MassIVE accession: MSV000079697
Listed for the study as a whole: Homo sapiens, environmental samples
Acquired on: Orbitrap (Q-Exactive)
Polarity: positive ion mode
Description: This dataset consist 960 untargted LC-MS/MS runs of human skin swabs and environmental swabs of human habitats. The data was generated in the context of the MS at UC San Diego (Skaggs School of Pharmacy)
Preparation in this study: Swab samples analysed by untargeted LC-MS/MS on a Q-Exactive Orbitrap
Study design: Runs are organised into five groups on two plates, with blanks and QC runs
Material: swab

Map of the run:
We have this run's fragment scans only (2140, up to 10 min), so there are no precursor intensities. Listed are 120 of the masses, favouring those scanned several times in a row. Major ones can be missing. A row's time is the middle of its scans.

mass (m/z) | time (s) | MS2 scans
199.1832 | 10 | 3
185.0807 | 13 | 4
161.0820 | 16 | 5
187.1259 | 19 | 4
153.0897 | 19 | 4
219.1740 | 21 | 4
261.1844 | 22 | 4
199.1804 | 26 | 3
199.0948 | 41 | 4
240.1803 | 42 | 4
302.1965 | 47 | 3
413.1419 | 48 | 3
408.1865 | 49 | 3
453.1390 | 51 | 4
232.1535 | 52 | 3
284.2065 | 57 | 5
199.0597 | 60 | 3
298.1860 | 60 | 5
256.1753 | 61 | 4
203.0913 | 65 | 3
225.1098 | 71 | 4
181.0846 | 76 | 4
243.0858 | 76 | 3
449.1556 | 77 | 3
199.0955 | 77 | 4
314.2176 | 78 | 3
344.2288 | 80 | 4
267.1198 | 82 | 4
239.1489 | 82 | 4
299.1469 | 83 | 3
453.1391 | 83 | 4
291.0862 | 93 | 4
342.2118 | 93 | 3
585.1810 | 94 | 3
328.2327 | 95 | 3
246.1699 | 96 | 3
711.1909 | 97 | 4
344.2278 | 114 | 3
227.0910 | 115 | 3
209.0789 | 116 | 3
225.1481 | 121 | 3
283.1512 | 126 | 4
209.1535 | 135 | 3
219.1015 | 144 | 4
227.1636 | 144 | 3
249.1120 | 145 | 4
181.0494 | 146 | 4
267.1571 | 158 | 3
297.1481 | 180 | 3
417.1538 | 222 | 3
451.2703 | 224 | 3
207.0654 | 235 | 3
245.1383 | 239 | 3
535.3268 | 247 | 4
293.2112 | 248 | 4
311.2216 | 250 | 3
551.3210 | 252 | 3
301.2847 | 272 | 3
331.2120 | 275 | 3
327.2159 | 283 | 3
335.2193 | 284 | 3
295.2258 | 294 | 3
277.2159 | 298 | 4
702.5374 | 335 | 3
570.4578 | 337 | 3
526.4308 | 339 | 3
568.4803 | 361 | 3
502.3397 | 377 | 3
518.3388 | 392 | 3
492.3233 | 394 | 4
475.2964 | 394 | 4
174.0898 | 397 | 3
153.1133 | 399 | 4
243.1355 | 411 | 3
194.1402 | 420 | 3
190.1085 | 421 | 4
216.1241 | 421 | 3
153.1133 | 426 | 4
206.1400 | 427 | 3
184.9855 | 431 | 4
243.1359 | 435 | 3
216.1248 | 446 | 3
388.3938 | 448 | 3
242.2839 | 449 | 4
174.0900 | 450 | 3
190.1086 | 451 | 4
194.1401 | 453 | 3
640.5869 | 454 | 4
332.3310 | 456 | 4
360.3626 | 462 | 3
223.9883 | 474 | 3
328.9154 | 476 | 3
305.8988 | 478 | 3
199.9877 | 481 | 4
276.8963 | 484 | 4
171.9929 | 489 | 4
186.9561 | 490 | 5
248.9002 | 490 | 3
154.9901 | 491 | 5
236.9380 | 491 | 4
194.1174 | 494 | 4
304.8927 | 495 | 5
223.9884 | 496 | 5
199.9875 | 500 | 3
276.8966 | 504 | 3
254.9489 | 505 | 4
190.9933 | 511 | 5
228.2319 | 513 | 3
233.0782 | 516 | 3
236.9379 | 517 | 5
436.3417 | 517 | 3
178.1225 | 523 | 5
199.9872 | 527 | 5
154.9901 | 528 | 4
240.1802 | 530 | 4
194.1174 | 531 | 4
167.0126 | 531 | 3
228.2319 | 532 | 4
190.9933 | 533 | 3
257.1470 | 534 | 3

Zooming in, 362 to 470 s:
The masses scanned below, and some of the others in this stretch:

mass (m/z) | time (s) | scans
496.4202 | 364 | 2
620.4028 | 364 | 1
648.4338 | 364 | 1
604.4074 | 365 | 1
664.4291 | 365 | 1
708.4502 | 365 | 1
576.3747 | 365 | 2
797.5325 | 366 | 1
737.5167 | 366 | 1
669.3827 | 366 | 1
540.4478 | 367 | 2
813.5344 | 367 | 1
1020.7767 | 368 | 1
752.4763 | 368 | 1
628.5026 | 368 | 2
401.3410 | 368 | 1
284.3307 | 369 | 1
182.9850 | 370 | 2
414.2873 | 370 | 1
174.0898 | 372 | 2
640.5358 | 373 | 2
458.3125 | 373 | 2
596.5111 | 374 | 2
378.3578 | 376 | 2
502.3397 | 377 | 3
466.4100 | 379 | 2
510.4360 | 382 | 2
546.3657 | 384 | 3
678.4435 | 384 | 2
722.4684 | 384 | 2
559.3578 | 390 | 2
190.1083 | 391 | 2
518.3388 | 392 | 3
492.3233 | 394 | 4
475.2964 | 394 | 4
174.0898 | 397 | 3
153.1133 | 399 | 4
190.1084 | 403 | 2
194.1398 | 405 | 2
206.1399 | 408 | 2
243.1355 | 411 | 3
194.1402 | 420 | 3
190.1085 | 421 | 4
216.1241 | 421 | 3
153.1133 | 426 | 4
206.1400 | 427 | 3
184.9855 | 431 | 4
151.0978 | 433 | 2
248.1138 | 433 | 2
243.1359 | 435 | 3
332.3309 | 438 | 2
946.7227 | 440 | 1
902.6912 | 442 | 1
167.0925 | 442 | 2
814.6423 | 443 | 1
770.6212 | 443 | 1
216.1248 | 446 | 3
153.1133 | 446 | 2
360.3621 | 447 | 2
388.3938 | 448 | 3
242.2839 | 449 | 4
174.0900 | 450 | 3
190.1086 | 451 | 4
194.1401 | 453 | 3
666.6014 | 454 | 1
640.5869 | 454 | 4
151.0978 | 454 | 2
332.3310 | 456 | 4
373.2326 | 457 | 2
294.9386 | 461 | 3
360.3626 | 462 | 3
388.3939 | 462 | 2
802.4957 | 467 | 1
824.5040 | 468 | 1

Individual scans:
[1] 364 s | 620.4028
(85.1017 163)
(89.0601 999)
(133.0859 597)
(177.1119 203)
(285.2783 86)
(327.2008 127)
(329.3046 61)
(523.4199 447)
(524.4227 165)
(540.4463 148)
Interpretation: Likely CCCCCCCCCCCCCCOCCOCCOCCOCCOCCOCCOCCOS(=O)(=O)O or a close isomer (C28H58O11S, [M+NH4]+). Likely class: Organic sulfuric acids and derivatives.
Fragment ions: 85.1017 = C6H13+; 89.0601 = C4H9O2+; 177.1119 = C8H17O4+; 285.2783 = C18H37O2+; 329.3046 = C20H41O3+; 523.4199 = C28H59O8+ (loss of H3NO3S)

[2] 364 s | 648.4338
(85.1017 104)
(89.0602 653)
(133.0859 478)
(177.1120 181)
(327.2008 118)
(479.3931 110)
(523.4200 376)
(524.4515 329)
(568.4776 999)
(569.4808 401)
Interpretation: Neutral losses: SO3 to 568.4776. By mass alone: 89.0602 C4H9O2+, 85.1017 C6H13+. Possible markers: 89.0602 (polyethylene glycol unit). No formula scored well. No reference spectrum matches.

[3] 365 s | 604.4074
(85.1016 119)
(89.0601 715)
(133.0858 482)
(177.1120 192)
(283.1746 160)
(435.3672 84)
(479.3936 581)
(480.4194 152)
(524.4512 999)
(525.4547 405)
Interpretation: Best ion formula, uncertain: C28H62NO10S+. This spectrum alone may not be enough to confirm it.
Fragment ions: 85.1016 = C6H13+; 89.0601 = C4H9O2+; 177.1120 = C8H17O4+; 283.1746 = C12H27O7+; 435.3672 = C24H51O6+ (loss of C4H11NO4S); 479.3936 = C26H55O7+ (loss of C2H7NO3S)
Chance of each structure for C28H58O10S [M+NH4]+: CCCCCCCCCCCCCCCCOCCOCCOCCOCCOCCOCCOS(=O)(=O)O 0.36; something else 0.64

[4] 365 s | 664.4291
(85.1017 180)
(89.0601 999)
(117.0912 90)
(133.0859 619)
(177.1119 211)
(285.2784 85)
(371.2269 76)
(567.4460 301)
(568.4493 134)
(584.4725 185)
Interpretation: Likely formula C30H62O12S ([M+NH4]+, ion C30H66NO12S+). Likely class: Organic sulfuric acids and derivatives.
Fragment ions: 85.1017 = C6H13+; 89.0601 = C4H9O2+; 117.0912 = C6H13O2+; 177.1119 = C8H17O4+; 285.2784 = C18H37O2+; 371.2269 = C16H35O9+; 567.4460 = C30H63O9+ (loss of H3NO3S)
Chance of each structure for C30H62O12S [M+NH4]+: CCCCCCCCCCCCCCOCCOCCOCCOCCOCCOCCOCCOCCOS(=O)(=O)O 0.50; something else 0.50

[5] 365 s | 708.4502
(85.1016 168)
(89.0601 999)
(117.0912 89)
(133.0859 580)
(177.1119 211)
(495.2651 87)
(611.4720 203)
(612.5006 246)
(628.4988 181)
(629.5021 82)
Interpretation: By mass alone: 117.0912 C6H13O2+, 89.0601 C4H9O2+, 85.1016 C6H13+. Possible markers: 89.0601 (polyethylene glycol unit). No formula scored well. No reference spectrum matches.

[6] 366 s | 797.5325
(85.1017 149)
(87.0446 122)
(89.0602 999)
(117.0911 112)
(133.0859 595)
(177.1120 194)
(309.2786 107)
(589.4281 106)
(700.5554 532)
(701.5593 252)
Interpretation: By mass alone: 117.0911 C6H13O2+, 89.0602 C4H9O2+, 87.0446 C4H7O2+, 85.1017 C6H13+. Possible markers: 89.0602 (polyethylene glycol unit). No formula scored well. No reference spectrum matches.

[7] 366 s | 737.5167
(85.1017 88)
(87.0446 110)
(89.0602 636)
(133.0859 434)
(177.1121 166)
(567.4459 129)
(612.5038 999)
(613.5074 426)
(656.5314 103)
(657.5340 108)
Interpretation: By mass alone: 89.0602 C4H9O2+, 87.0446 C4H7O2+, 85.1017 C6H13+. Possible markers: 89.0602 (polyethylene glycol unit). No formula scored well. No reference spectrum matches.

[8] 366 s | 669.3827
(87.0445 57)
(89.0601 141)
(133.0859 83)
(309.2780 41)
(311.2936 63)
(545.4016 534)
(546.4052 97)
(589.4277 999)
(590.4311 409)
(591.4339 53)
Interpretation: Appears at about the same time as scan 4, and together they fit one molecule, C30H62O12S, as [M+NH4]+ there and [M+Na]+ here. Tentatively CCCCCCCCCCCCCCOCCOCCOCCOCCOCCOCCOCCOCCOS(=O)(=O)O or a related isomer (C30H62O12S, [M+Na]+).
Fragment ions: 87.0445 = C4H7O2+; 89.0601 = C4H9O2+; 311.2936 = C20H39O2+; 545.4016 = C28H58NaO8+ (loss of C2H4O4S); 589.4277 = C30H62NaO9+ (loss of SO3)

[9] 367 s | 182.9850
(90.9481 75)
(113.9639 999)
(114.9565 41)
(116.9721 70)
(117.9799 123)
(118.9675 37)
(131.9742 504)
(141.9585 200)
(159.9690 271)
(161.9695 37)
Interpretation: Reads as inorganic or metal-containing ion.

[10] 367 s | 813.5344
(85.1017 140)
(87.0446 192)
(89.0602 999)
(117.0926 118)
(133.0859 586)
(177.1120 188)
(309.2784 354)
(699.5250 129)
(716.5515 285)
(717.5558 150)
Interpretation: By mass alone: 89.0602 C4H9O2+, 87.0446 C4H7O2+, 85.1017 C6H13+. Possible markers: 89.0602 (polyethylene glycol unit). No formula scored well. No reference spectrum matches.

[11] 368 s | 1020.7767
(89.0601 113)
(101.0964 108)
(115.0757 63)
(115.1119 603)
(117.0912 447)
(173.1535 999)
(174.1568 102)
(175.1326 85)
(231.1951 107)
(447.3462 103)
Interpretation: Best ion formula, uncertain: C52H110NO17+.
Fragment ions: 89.0601 = C4H9O2+; 101.0964 = C6H13O+; 115.0757 = C6H11O2+; 115.1119 = C7H15O+; 117.0912 = C6H13O2+; 173.1535 = C10H21O2+; 175.1326 = C9H19O3+; 231.1951 = C13H27O3+; 447.3462 = C28H47O4+
Chance of each structure for C52H106O17 [M+NH4]+: CCCCOCC(C)OCC(C)OCC(C)OCC(C)OCC(C)OCC(C)OCC(C)OCC(C)OCC(C)OCC(C)OCC(C)OCC(C)OCC(C)OCC(C)OCC(C)OCC(C)O 0.31; something else 0.69

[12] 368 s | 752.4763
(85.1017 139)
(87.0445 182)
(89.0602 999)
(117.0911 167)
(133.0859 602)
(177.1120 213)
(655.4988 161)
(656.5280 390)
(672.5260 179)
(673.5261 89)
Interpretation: Tentatively CCCCCCCCCCCCCCOCCOCCOCCOCCOCCOCCOCCOCCOCCOCCOS(=O)(=O)O or a related isomer (C34H70O14S, [M+NH4]+).
Fragment ions: 85.1017 = C6H13+; 87.0445 = C4H7O2+; 89.0602 = C4H9O2+; 117.0911 = C6H13O2+; 177.1120 = C8H17O4+; 655.4988 = C34H71O11+ (loss of H3NO3S)

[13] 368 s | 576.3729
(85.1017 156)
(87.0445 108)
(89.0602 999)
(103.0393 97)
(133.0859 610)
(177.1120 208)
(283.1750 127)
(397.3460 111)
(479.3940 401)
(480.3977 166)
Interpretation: Tentatively CCCCCCCCCCCCCCOCCOCCOCCOCCOCCOCCOS(=O)(=O)O or a related isomer (C26H54O10S, [M+NH4]+). Likely class: Organic sulfuric acids and derivatives.
Fragment ions: 85.1017 = C6H13+; 87.0445 = C4H7O2+; 89.0602 = C4H9O2+; 103.0393 = C4H7O3+; 177.1120 = C8H17O4+; 283.1750 = C12H27O7+; 479.3940 = C26H55O7+ (loss of H3NO3S)

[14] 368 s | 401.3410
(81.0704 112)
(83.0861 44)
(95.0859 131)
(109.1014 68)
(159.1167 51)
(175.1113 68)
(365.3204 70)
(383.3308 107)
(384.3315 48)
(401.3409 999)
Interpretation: Likely 7-Oxocholesterol, CC(C)CCCC(C)C1CCC2C3C(=O)C=C4CC(O)CCC4(C)C3CCC12C or a close isomer (C27H44O2, [M+H]+). Likely class: Steroids and steroid derivatives.
Fragment ions: 81.0704 = C6H9+; 83.0861 = C6H11+; 95.0859 = C7H11+; 109.1014 = C8H13+; 159.1167 = C12H15+; 175.1113 = C12H15O+; 365.3204 = C27H41+ (loss of 2 H2O); 383.3308 = C27H43O+ (loss of H2O); 401.3409 = precursor
Chance of each structure for C27H44O2 [M+H]+: 7-Oxocholesterol, CC(C)CCCC(C)C1CCC2C3C(=O)C=C4CC(O)CCC4(C)C3CCC12C 0.44; CC(C)CCCC(C)C1CCC2C3C(=O)C4OC45CCCCC5(C)C3CCC12C 0.06; 7-Dehydrocholesterol 5,6-oxide, CC(C)CCCC(C)C1CCC2C3=CC4OC45CC(O)CCC5(C)C3CCC21C 0.04; something else 0.46

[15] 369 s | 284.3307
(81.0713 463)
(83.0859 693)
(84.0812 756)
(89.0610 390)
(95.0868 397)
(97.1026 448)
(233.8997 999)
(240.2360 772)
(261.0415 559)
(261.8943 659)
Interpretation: By mass alone: 84.0812 C5H10N+, 83.0859 C6H11+. Possible markers: 84.0812 (lysine or pipecolate immonium). No formula scored well. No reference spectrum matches.

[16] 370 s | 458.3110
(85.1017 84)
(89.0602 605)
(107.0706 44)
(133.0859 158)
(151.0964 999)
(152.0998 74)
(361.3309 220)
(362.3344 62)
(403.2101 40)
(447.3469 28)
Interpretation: Likely 2-[2-(2-pentadecoxyethoxy)ethoxy]ethyl hydrogen sulfate, CCCCCCCCCCCCCCCOCCOCCOCCOS(=O)(=O)O or a close isomer (C21H44O7S, [M+NH4]+). Likely class: Organic sulfuric acids and derivatives.
Fragment ions: 85.1017 = C6H13+; 89.0602 = C4H9O2+; 107.0706 = C4H11O3+; 151.0964 = C6H15O4+; 361.3309 = C21H45O4+ (loss of H3NO3S)

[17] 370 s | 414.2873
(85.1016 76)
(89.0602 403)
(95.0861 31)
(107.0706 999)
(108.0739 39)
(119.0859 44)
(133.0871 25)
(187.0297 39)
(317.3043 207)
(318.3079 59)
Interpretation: Tentatively 2-(2-pentadecoxyethoxy)ethyl hydrogen sulfate, CCCCCCCCCCCCCCCOCCOCCOS(=O)(=O)O or a related isomer (C19H40O6S, [M+NH4]+). Likely class: Organic sulfuric acids and derivatives.
Fragment ions: 85.1016 = C6H13+; 89.0602 = C4H9O2+; 107.0706 = C4H11O3+; 119.0859 = C9H11+; 317.3043 = C19H41O3+ (loss of H3NO3S)

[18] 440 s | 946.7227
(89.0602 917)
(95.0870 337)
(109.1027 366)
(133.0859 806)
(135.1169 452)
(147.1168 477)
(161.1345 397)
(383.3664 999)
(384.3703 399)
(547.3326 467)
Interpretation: By mass alone: 147.1168 C11H15+, 135.1169 C10H15+, 89.0602 C4H9O2+. Possible markers: 89.0602 (polyethylene glycol unit). No formula scored well. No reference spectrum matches.

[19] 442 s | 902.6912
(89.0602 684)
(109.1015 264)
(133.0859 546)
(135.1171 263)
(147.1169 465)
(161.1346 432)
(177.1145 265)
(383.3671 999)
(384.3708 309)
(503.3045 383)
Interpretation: By mass alone: 147.1169 C11H15+, 135.1171 C10H15+, 109.1015 C8H13+, 89.0602 C4H9O2+. Possible markers: 89.0602 (polyethylene glycol unit). No formula scored well. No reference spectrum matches.

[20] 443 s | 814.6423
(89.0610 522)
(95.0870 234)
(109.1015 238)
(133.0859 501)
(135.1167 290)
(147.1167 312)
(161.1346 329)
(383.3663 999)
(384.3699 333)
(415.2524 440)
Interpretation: By mass alone: 147.1167 C11H15+, 135.1167 C10H15+, 109.1015 C8H13+. No formula scored well. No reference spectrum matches.

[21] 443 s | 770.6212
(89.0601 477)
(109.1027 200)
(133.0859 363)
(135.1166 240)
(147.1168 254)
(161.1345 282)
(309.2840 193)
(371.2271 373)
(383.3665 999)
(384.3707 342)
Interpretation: By mass alone: 147.1168 C11H15+, 135.1166 C10H15+, 89.0601 C4H9O2+. Possible markers: 89.0601 (polyethylene glycol unit). No formula scored well. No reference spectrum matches.

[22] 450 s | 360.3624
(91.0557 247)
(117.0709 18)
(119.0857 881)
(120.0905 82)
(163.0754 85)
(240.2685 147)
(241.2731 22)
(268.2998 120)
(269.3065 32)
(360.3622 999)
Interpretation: [M]+ of C25H46N: Cetalkonium, CCCCCCCCCCCCCCCC[N+](C)(C)Cc1ccccc1, or an isomer much like it. Likely class: Benzene and substituted derivatives. A better scan would help confirm this.
Fragment ions: 119.0857 = C9H11+; 240.2685 = C16H34N+ (loss of C9H12); 268.2998 = C18H38N+ (loss of C7H8); 360.3622 = precursor

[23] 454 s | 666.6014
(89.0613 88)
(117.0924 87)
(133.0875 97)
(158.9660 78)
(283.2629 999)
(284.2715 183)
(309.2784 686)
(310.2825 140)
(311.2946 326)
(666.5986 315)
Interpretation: Likely formula C41H76O5 ([M+NH4]+, ion C41H80NO5+). Likely class: Glycerolipids. A better scan would help confirm this.
Fragment ions: 283.2629 = C18H35O2+; 309.2784 = C20H37O2+; 311.2946 = C20H39O2+; 666.5986 = precursor

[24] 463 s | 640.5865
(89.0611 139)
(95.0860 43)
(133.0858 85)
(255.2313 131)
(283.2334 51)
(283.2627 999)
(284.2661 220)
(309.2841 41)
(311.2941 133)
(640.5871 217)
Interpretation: Best ion formula, uncertain: C39H78NO5+.
Fragment ions: 95.0860 = C7H11+; 255.2313 = C16H31O2+; 283.2627 = C18H35O2+; 311.2941 = C20H39O2+; 640.5871 = precursor

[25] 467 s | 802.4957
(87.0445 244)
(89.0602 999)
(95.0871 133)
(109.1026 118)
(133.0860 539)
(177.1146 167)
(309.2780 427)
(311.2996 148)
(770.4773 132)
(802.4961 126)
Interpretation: By mass alone: 89.0602 C4H9O2+, 87.0445 C4H7O2+. Possible markers: 89.0602 (polyethylene glycol unit). No formula scored well. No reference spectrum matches.

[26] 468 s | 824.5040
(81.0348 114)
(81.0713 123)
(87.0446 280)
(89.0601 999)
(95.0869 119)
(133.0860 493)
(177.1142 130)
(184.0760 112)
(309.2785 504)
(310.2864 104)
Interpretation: By mass alone: 89.0601 C4H9O2+, 87.0446 C4H7O2+. Possible markers: 89.0601 (polyethylene glycol unit). No formula scored well. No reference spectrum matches.

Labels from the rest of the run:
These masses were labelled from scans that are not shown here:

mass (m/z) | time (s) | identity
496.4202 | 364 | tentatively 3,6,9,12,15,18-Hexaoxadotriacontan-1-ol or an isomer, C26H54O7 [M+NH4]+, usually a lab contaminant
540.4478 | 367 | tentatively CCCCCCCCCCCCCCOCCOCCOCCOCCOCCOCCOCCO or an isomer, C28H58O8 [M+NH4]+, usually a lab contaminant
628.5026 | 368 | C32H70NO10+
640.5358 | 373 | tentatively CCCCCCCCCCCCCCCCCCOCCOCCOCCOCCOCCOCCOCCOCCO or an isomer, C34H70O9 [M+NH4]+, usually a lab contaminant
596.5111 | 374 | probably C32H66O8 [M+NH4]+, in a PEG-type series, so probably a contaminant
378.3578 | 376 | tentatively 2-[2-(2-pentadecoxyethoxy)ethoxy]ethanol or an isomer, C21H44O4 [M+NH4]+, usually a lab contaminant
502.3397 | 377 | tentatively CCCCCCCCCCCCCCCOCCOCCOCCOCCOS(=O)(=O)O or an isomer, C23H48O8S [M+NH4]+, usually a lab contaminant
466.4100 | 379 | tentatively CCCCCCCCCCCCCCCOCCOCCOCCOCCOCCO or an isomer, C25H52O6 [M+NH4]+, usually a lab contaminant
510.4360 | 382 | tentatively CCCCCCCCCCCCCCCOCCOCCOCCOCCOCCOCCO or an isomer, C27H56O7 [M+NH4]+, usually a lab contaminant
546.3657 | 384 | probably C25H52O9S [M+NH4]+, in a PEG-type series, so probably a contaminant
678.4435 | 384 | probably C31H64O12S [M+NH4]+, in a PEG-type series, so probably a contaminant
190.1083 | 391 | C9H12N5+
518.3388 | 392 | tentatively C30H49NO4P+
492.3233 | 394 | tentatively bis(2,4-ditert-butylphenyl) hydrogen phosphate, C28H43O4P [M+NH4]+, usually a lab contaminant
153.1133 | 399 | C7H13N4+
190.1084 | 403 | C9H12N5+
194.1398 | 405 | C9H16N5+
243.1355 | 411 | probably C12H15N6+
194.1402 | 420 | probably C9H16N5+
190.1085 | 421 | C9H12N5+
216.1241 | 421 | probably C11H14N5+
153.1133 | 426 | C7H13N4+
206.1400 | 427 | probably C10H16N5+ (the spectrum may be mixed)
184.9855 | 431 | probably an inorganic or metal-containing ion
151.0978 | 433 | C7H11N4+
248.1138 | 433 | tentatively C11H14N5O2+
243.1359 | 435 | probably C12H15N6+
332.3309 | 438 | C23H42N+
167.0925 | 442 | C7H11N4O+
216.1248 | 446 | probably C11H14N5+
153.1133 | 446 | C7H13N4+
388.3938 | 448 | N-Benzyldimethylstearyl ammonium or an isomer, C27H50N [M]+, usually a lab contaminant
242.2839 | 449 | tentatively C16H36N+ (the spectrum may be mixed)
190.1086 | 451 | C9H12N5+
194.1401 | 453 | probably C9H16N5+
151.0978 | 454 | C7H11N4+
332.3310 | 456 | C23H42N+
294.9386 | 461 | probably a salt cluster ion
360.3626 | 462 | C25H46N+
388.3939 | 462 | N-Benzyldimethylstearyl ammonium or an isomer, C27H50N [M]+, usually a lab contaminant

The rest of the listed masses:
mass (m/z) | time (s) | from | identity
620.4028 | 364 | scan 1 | likely CCCCCCCCCCCCCCOCCOCCOCCOCCOCCOCCOCCOS(=O)(=O)O or an isomer, C28H58O11S [M+NH4]+, usually a lab contaminant
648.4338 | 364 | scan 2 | unassigned
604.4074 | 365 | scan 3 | tentatively C28H62NO10S+
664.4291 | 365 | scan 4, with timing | probably [M+NH4]+ of the molecule that gives 669.3827 (C30H62O12S), usually a lab contaminant
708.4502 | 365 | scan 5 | unassigned
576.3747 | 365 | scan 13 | tentatively CCCCCCCCCCCCCCOCCOCCOCCOCCOCCOCCOS(=O)(=O)O or an isomer, C26H54O10S [M+NH4]+, usually a lab contaminant
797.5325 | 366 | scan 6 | unassigned
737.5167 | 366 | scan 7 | unassigned
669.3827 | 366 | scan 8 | tentatively CCCCCCCCCCCCCCOCCOCCOCCOCCOCCOCCOCCOCCOS(=O)(=O)O or an isomer, C30H62O12S [M+Na]+, usually a lab contaminant
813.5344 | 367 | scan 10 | unassigned
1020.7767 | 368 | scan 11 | tentatively C52H110NO17+
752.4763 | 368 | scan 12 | tentatively CCCCCCCCCCCCCCOCCOCCOCCOCCOCCOCCOCCOCCOCCOCCOS(=O)(=O)O or an isomer, C34H70O14S [M+NH4]+, usually a lab contaminant
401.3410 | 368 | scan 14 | likely 7-Oxocholesterol or an isomer, C27H44O2 [M+H]+
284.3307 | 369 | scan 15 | unassigned
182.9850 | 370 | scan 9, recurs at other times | probably an inorganic or metal-containing ion (perhaps background, or a peak's tail)
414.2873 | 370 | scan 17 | tentatively 2-(2-pentadecoxyethoxy)ethyl hydrogen sulfate or an isomer, C19H40O6S [M+NH4]+, usually a lab contaminant
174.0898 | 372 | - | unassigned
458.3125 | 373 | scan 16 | likely 2-[2-(2-pentadecoxyethoxy)ethoxy]ethyl hydrogen sulfate or an isomer, C21H44O7S [M+NH4]+, usually a lab contaminant
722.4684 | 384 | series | probably an ethoxylated polymer, in a series with steps of C2H4O
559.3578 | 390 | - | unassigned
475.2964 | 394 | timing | probably [M+H]+ of the molecule that gives 492.3233 (C28H43O4P), usually a lab contaminant
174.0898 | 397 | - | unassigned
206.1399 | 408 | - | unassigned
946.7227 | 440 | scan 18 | unassigned
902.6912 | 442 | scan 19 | unassigned
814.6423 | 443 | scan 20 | unassigned
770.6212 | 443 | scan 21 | unassigned
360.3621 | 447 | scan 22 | likely Cetalkonium or an isomer, C25H46N [M]+, usually a lab contaminant
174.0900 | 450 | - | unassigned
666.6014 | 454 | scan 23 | probably C41H76O5 [M+NH4]+
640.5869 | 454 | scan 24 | tentatively C39H78NO5+
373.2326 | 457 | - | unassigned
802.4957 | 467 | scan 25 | unassigned
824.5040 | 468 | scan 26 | unassigned

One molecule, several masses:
- At 366 s, 2 masses probably come from one molecule, tentatively CCCCCCCCCCCCCCOCCOCCOCCOCCOCCOCCOCCOCCOS(=O)(=O)O or an isomer (C30H62O12S), usually a lab contaminant: 669.3827 [M+Na]+ and 664.4291 [M+NH4]+.
- At 394 s, 2 masses probably come from one molecule, tentatively bis(2,4-ditert-butylphenyl) hydrogen phosphate (C28H43O4P), usually a lab contaminant: 492.3233 [M+NH4]+ and 475.2964 [M+H]+.